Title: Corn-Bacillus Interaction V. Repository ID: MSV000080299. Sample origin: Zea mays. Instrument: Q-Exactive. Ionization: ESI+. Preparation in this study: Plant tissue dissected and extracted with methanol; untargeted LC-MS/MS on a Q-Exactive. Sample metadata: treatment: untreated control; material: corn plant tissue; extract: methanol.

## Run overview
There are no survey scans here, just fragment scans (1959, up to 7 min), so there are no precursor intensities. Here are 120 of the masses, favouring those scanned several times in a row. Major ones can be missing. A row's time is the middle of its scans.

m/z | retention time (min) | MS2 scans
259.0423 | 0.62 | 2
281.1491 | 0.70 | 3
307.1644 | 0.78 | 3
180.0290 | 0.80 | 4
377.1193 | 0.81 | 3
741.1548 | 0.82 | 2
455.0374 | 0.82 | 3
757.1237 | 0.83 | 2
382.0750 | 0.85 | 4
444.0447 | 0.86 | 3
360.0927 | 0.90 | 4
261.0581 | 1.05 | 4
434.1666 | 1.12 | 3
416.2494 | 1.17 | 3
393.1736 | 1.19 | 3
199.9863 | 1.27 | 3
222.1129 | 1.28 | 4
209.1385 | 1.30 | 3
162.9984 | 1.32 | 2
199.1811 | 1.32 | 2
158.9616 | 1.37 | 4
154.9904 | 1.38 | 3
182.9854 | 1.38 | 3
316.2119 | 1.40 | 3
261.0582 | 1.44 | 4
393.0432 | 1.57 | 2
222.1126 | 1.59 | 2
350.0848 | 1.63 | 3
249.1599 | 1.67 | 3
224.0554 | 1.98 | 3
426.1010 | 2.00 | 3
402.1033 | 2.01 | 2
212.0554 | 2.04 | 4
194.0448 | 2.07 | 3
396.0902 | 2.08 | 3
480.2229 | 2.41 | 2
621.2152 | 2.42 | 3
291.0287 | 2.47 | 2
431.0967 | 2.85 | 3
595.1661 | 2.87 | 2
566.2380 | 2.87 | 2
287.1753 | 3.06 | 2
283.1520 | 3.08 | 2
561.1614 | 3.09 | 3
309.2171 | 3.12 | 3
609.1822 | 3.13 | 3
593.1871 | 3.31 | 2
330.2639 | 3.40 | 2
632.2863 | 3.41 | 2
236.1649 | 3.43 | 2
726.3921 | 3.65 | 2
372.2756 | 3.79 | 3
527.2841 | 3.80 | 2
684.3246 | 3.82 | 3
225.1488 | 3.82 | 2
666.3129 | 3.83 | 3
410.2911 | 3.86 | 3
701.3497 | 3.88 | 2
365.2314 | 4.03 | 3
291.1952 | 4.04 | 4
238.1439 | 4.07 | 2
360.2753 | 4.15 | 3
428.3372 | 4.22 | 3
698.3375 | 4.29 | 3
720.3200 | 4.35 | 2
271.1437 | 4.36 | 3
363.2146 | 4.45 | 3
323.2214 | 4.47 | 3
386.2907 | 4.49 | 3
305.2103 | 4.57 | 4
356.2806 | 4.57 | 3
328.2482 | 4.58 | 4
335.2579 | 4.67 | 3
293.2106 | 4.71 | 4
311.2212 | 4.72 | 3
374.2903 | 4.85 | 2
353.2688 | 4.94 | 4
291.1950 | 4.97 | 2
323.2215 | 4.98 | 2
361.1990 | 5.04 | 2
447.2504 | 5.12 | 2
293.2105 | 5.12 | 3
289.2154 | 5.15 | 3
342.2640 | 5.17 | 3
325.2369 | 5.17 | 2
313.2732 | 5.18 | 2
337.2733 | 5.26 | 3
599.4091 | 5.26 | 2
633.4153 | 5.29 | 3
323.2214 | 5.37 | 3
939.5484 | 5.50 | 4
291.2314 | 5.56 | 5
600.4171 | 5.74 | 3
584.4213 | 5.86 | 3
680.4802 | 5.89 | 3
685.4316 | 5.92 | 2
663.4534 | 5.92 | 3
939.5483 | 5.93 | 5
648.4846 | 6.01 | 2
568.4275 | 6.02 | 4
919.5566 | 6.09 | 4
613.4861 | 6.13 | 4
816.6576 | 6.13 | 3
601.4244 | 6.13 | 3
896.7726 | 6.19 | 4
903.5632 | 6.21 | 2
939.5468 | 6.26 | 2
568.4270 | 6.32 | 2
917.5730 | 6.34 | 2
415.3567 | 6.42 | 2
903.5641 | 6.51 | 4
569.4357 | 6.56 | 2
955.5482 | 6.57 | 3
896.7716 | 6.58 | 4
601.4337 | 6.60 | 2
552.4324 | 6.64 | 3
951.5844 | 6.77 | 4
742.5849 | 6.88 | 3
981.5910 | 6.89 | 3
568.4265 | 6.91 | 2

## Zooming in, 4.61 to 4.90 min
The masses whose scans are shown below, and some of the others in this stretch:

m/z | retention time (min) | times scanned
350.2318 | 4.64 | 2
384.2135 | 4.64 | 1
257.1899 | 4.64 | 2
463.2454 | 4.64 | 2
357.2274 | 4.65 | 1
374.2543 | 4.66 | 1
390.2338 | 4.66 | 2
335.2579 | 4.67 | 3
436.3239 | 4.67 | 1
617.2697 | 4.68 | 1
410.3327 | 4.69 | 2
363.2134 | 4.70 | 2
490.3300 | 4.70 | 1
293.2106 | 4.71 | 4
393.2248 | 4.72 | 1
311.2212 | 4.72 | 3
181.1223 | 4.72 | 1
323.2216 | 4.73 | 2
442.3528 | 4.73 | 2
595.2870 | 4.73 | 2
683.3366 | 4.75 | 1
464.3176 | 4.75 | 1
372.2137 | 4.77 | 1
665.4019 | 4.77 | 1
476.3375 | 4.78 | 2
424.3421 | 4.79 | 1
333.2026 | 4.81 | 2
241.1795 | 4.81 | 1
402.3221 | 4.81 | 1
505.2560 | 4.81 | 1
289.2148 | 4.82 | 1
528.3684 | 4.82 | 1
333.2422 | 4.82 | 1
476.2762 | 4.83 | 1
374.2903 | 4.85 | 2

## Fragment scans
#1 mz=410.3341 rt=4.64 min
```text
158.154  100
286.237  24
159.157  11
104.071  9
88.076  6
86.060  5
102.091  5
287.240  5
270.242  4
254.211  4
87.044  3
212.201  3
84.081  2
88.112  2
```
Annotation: Fragments with one fitting formula: 158.154 C9H20NO+, 104.071 C4H10NO2+, 102.091 C5H12NO+, 88.076 C4H10NO+, 86.060 C4H8NO+. Formula: undetermined. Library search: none.

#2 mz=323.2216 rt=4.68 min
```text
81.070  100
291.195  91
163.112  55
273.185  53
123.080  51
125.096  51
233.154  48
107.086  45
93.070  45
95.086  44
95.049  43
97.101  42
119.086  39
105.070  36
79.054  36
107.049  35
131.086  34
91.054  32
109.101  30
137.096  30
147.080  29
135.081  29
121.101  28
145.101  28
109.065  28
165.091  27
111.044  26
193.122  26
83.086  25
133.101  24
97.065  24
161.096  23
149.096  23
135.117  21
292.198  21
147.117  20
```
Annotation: A weak lead: FA 18:4;O2 methyl ester, C19H30O4, [M+H]+. Confidence 0.67.
Annotated peaks: 291.195: C18H27O3+ loss of CH4O; 273.185: C18H25O2+; 233.154: C15H21O2+ loss of C4H10O2; 193.122: C12H17O2+; 165.091: C10H13O2+; 163.112: C11H15O+; 161.096: C11H13O+; 149.096: C10H13O+; 147.117: C11H15+; 147.080: C10H11O+; 145.101: C11H13+; 137.096: C9H13O+; 135.117: C10H15+; 135.081: C9H11O+; 131.086: C10H11+; 125.096: C8H13O+; 123.080: C8H11O+; 119.086: C9H11+; 111.044: C6H7O2+; 109.101: C8H13+; 109.065: C7H9O+; 107.086: C8H11+; 107.049: C7H7O+; 105.070: C8H9+; 97.101: C7H13+; 97.065: C6H9O+; 95.086: C7H11+; 95.049: C6H7O+; 93.070: C7H9+; 91.054: C7H7+; 83.086: C6H11+; 81.070: C6H9+; 79.054: C6H7+

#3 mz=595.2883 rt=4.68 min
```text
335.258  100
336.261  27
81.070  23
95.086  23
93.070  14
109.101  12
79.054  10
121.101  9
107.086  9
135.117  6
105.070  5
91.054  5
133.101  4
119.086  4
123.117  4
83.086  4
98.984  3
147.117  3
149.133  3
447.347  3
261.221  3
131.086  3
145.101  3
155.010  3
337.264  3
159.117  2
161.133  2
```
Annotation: Probably LPI 18:3, C27H47O12P, as [M+H]+. Confidence 0.72.
Annotated peaks: 335.258: C21H35O3+; 135.117: C10H15+; 119.086: C9H11+; 109.101: C8H13+; 107.086: C8H11+; 105.070: C8H9+; 95.086: C7H11+; 93.070: C7H9+; 91.054: C7H7+; 81.070: C6H9+; 79.054: C6H7+

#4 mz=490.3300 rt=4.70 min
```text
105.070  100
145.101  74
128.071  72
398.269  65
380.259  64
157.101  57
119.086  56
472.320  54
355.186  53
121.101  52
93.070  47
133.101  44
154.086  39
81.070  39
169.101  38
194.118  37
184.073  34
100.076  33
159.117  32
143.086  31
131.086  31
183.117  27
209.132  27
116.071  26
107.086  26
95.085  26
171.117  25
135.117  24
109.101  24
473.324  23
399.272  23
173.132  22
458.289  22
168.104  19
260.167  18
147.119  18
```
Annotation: Neutral losses: H2O to 472.320. Formula candidates: C32H44NO3+ 0.51. Assuming C32H44NO3+: assigned product ions: 472.320 C32H42NO2+, 398.269 C25H36NO3+, 380.259 C25H34NO2+, 209.132 C16H17+, 194.118 C11H16NO2+, 183.117 C14H15+, 173.132 C13H17+, 171.117 C13H15+, 169.101 C13H13+, 159.117 C12H15+, 157.101 C12H13+, 154.086 C8H12NO2+, 145.101 C11H13+, 143.086 C11H11+, 135.117 C10H15+, 131.086 C10H11+, 128.071 C6H10NO2+, 119.086 C9H11+, 116.071 C5H10NO2+, 109.101 C8H13+, 107.086 C8H11+, 105.070 C8H9+, 100.076 C5H10NO+, 95.085 C7H11+, 93.070 C7H9+, 81.070 C6H9+. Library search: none. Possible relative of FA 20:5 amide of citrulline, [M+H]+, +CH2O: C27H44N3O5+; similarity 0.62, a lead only.

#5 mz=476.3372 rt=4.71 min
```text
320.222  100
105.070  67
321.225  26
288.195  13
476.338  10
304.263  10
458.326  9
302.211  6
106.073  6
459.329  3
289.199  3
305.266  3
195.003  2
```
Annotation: Tentative composition C28H46NO5+. This scan alone may not settle the call. Confidence 0.86.
Annotated peaks: 476.338: precursor; 458.326: C28H44NO4+ loss of H2O; 320.222: C19H30NO3+; 304.263: C20H34NO+; 302.211: C19H28NO2+; 288.195: C18H26NO2+; 105.070: C8H9+

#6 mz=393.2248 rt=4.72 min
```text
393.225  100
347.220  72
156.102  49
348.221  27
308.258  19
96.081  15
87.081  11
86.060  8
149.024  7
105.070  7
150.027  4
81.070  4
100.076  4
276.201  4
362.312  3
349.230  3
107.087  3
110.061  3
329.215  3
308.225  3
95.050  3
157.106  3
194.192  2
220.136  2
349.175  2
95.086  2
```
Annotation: Tentative composition C20H34NaO6+.

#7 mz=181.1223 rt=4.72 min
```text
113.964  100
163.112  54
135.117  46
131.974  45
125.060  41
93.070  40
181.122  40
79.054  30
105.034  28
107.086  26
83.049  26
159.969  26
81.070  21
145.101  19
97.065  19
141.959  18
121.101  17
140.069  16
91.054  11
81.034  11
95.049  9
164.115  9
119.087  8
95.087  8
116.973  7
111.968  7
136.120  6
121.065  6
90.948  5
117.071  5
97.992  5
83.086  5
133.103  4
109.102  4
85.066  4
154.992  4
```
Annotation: C11H17O2+; most likely C11H16O2 as [M+H]+. No structure assigned. Confidence 0.92.
Annotated peaks: 181.122: precursor; 163.112: C11H15O+ loss of H2O; 145.101: C11H13+ loss of 2 H2O; 135.117: C10H15+ loss of CH2O2; 125.060: C7H9O2+ loss of C4H8; 121.065: C8H9O+ loss of C3H8O; 107.086: C8H11+ loss of C3H6O2; 97.065: C6H9O+ loss of C5H8O; 95.049: C6H7O+ loss of C5H10O; 93.070: C7H9+ loss of C4H8O2; 91.054: C7H7+ loss of C4H10O2; 83.086: C6H11+ loss of C5H6O2; 83.049: C5H7O+ loss of C6H10O; 81.070: C6H9+; 81.034: C5H5O+; 79.054: C6H7+

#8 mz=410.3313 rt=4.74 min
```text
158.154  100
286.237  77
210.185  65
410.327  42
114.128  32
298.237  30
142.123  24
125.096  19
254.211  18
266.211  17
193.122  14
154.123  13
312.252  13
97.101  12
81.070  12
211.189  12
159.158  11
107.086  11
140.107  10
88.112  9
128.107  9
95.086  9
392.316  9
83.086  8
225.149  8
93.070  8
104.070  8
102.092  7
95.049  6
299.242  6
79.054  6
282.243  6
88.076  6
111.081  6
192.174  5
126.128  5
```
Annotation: Fragments with one fitting formula: 158.154 C9H20NO+, 154.123 C9H16NO+, 142.123 C8H16NO+, 140.107 C8H14NO+, 128.107 C7H14NO+, 126.128 C8H16N+, 125.096 C8H13O+, 114.128 C7H16N+, 111.081 C7H11O+, 107.086 C8H11+, 104.070 C4H10NO2+, 102.092 C5H12NO+, 97.101 C7H13+, 95.086 C7H11+, 95.049 C6H7O+, 93.070 C7H9+, 88.112 C5H14N+, 88.076 C4H10NO+, 81.070 C6H9+, 79.054 C6H7+. Formula: undetermined. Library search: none.

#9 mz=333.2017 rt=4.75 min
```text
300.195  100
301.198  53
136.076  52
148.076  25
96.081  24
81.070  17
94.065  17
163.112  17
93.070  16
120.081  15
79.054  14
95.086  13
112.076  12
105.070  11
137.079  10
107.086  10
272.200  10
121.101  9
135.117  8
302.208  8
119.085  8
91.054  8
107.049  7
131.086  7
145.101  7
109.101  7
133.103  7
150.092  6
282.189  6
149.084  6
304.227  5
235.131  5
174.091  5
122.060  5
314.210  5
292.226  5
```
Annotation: Fragments with one fitting formula: 150.092 C9H12NO+, 135.117 C10H15+, 131.086 C10H11+, 120.081 C8H10N+, 119.085 C9H11+, 112.076 C6H10NO+, 109.101 C8H13+, 107.086 C8H11+, 107.049 C7H7O+, 105.070 C8H9+, 96.081 C6H10N+, 95.086 C7H11+, 94.065 C6H8N+, 93.070 C7H9+, 91.054 C7H7+, 81.070 C6H9+, 79.054 C6H7+. Possible markers: 120.081 (phenylalanine immonium). Formula: undetermined. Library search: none.

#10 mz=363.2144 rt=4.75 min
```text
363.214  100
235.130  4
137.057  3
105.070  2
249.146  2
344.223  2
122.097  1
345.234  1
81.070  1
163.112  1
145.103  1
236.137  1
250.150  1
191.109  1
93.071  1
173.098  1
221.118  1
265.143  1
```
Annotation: C19H32NaO5+; most likely C19H32O5 as [M+Na]+. No structure assigned. Confidence 0.86.
Annotated peaks: 363.214: precursor; 265.143: C15H21O4+; 249.146: C13H22NaO3+; 235.130: C12H20NaO3+; 221.118: C13H17O3+; 163.112: C11H15O+; 137.057: C6H10NaO2+; 105.070: C8H9+; 93.071: C7H9+; 81.070: C6H9+

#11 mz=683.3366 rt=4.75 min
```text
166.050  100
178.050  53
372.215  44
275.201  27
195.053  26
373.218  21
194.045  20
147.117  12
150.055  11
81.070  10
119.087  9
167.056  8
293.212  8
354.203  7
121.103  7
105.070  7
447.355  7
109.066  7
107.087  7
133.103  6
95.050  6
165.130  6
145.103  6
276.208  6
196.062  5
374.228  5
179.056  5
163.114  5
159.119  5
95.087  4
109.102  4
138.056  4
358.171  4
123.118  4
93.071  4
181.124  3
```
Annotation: Fragments with one fitting formula: 147.117 C11H15+, 105.070 C8H9+, 81.070 C6H9+. Formula: undetermined. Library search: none.

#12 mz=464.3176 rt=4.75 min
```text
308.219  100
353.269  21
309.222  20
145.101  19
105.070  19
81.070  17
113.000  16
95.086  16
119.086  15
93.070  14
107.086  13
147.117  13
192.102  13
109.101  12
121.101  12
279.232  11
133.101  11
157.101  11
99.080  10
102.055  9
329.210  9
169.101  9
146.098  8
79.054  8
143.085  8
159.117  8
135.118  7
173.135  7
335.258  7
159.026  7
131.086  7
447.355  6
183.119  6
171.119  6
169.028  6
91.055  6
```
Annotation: Fragments with one fitting formula: 169.101 C13H13+, 159.117 C12H15+, 157.101 C12H13+, 147.117 C11H15+, 145.101 C11H13+, 143.085 C11H11+, 131.086 C10H11+, 119.086 C9H11+, 109.101 C8H13+, 107.086 C8H11+, 105.070 C8H9+, 102.055 C4H8NO2+, 99.080 C6H11O+, 95.086 C7H11+, 93.070 C7H9+, 81.070 C6H9+, 79.054 C6H7+. Formula: undetermined. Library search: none.

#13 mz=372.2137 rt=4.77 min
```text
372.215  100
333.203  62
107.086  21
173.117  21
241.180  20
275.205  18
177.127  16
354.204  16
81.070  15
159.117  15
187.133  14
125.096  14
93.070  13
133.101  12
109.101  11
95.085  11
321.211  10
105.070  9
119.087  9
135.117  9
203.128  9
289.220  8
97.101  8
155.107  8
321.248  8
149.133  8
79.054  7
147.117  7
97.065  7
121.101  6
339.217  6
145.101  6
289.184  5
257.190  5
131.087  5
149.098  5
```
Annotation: C20H31NNaO4+; most likely C20H31NO4 as [M+Na]+. No structure assigned. This ion alone may not settle the call. Confidence 0.76.
Annotated peaks: 372.215: precursor; 354.204: C20H29NNaO3+ loss of H2O; 333.203: C18H30NaO4+ loss of C2HN; 257.190: C18H25O+; 241.180: C14H25O3+; 203.128: C10H19O4+; 187.133: C10H19O3+; 177.127: C12H17O+; 173.117: C9H17O3+; 159.117: C12H15+; 155.107: C9H15O2+; 149.133: C11H17+; 147.117: C11H15+; 145.101: C11H13+; 135.117: C10H15+; 125.096: C8H13O+; 109.101: C8H13+; 107.086: C8H11+; 105.070: C8H9+; 97.101: C7H13+; 97.065: C6H9O+; 95.085: C7H11+; 93.070: C7H9+; 81.070: C6H9+; 79.054: C6H7+

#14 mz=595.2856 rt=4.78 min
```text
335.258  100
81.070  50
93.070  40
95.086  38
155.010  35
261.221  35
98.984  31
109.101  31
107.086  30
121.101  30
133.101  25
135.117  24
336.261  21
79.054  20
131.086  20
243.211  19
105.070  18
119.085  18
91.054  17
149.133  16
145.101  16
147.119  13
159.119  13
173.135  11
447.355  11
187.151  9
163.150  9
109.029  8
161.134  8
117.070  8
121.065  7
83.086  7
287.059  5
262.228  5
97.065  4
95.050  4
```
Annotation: A weak lead: LPI 18:3, C27H47O12P, [M+H]+. Confidence 0.70.
Annotated peaks: 335.258: C21H35O3+; 261.221: C18H29O+; 243.211: C18H27+; 155.010: C3H8O5P+; 149.133: C11H17+; 145.101: C11H13+; 135.117: C10H15+; 131.086: C10H11+; 121.065: C8H9O+; 119.085: C9H11+; 117.070: C9H9+; 109.101: C8H13+; 107.086: C8H11+; 105.070: C8H9+; 98.984: H4O4P+; 97.065: C6H9O+; 95.086: C7H11+; 93.070: C7H9+; 91.054: C7H7+; 83.086: C6H11+; 81.070: C6H9+; 79.054: C6H7+

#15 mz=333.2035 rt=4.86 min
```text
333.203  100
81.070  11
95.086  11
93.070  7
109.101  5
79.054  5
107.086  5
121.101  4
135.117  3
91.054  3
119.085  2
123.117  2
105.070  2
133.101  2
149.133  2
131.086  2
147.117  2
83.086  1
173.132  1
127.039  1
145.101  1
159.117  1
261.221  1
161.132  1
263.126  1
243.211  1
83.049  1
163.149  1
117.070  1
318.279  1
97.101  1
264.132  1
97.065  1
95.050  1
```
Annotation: Tentative composition C18H30NaO4+. Confidence 0.56.
Annotated peaks: 333.203: precursor; 263.126: C13H20NaO4+ loss of C5H10; 173.132: C13H17+; 163.149: C12H19+; 161.132: C12H17+; 159.117: C12H15+; 149.133: C11H17+; 147.117: C11H15+; 145.101: C11H13+; 135.117: C10H15+; 131.086: C10H11+; 127.039: C6H7O3+; 123.117: C9H15+; 119.085: C9H11+; 117.070: C9H9+; 109.101: C8H13+; 107.086: C8H11+; 105.070: C8H9+; 97.101: C7H13+; 97.065: C6H9O+; 95.086: C7H11+; 95.050: C6H7O+; 93.070: C7H9+; 91.054: C7H7+; 83.086: C6H11+; 83.049: C5H7O+; 81.070: C6H9+; 79.054: C6H7+

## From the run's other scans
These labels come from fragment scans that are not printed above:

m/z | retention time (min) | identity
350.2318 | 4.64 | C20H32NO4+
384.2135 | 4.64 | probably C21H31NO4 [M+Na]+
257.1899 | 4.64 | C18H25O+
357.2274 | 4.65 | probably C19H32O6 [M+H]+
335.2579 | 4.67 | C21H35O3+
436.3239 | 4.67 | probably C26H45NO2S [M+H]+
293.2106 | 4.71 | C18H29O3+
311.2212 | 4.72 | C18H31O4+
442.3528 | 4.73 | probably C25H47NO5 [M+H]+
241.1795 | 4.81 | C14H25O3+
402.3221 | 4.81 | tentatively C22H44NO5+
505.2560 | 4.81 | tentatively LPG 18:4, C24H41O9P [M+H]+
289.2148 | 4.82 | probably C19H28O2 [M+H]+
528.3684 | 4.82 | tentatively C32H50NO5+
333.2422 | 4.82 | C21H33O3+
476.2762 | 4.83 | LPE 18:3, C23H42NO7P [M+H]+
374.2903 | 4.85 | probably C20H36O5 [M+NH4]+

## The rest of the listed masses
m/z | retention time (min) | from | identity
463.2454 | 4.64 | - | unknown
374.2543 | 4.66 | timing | probably [M+NH4]+ of the molecule that gives 357.2274 (C19H32O6)
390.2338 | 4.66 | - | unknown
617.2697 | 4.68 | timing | probably [M+Na]+ of the molecule that gives 595.2870 (likely LPI 18:3)
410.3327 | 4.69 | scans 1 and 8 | unknown
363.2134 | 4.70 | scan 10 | probably C19H32O5 [M+Na]+
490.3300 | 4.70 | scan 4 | unknown
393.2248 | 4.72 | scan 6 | tentatively C20H34NaO6+
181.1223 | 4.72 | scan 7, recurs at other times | probably C11H16O2 [M+H]+ (perhaps background, or a peak's tail)
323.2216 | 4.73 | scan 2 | tentatively FA 18:4;O2 methyl ester, C19H30O4 [M+H]+
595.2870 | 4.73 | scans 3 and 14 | likely LPI 18:3, C27H47O12P [M+H]+
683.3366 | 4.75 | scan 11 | unknown
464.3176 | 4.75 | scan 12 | unknown
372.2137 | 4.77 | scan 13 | probably C20H31NO4 [M+Na]+
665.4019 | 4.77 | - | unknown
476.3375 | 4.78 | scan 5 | tentatively C28H46NO5+
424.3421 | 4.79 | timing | probably [M+H-H2O]+ of the molecule that gives 442.3528 (C25H47NO5)
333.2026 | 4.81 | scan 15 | tentatively C18H30NaO4+

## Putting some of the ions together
- At 4.65 min, 2 masses probably come from one molecule, C19H32O6: 357.2274 [M+H]+ and 374.2543 [M+NH4]+.
- At 4.73 min, 2 masses probably come from one molecule, C25H47NO5: 442.3528 [M+H]+ and 424.3421 [M+H-H2O]+.
- At 4.73 min, 2 masses probably come from one molecule, likely LPI 18:3 (C27H47O12P): 595.2870 [M+H]+ and 617.2697 [M+Na]+.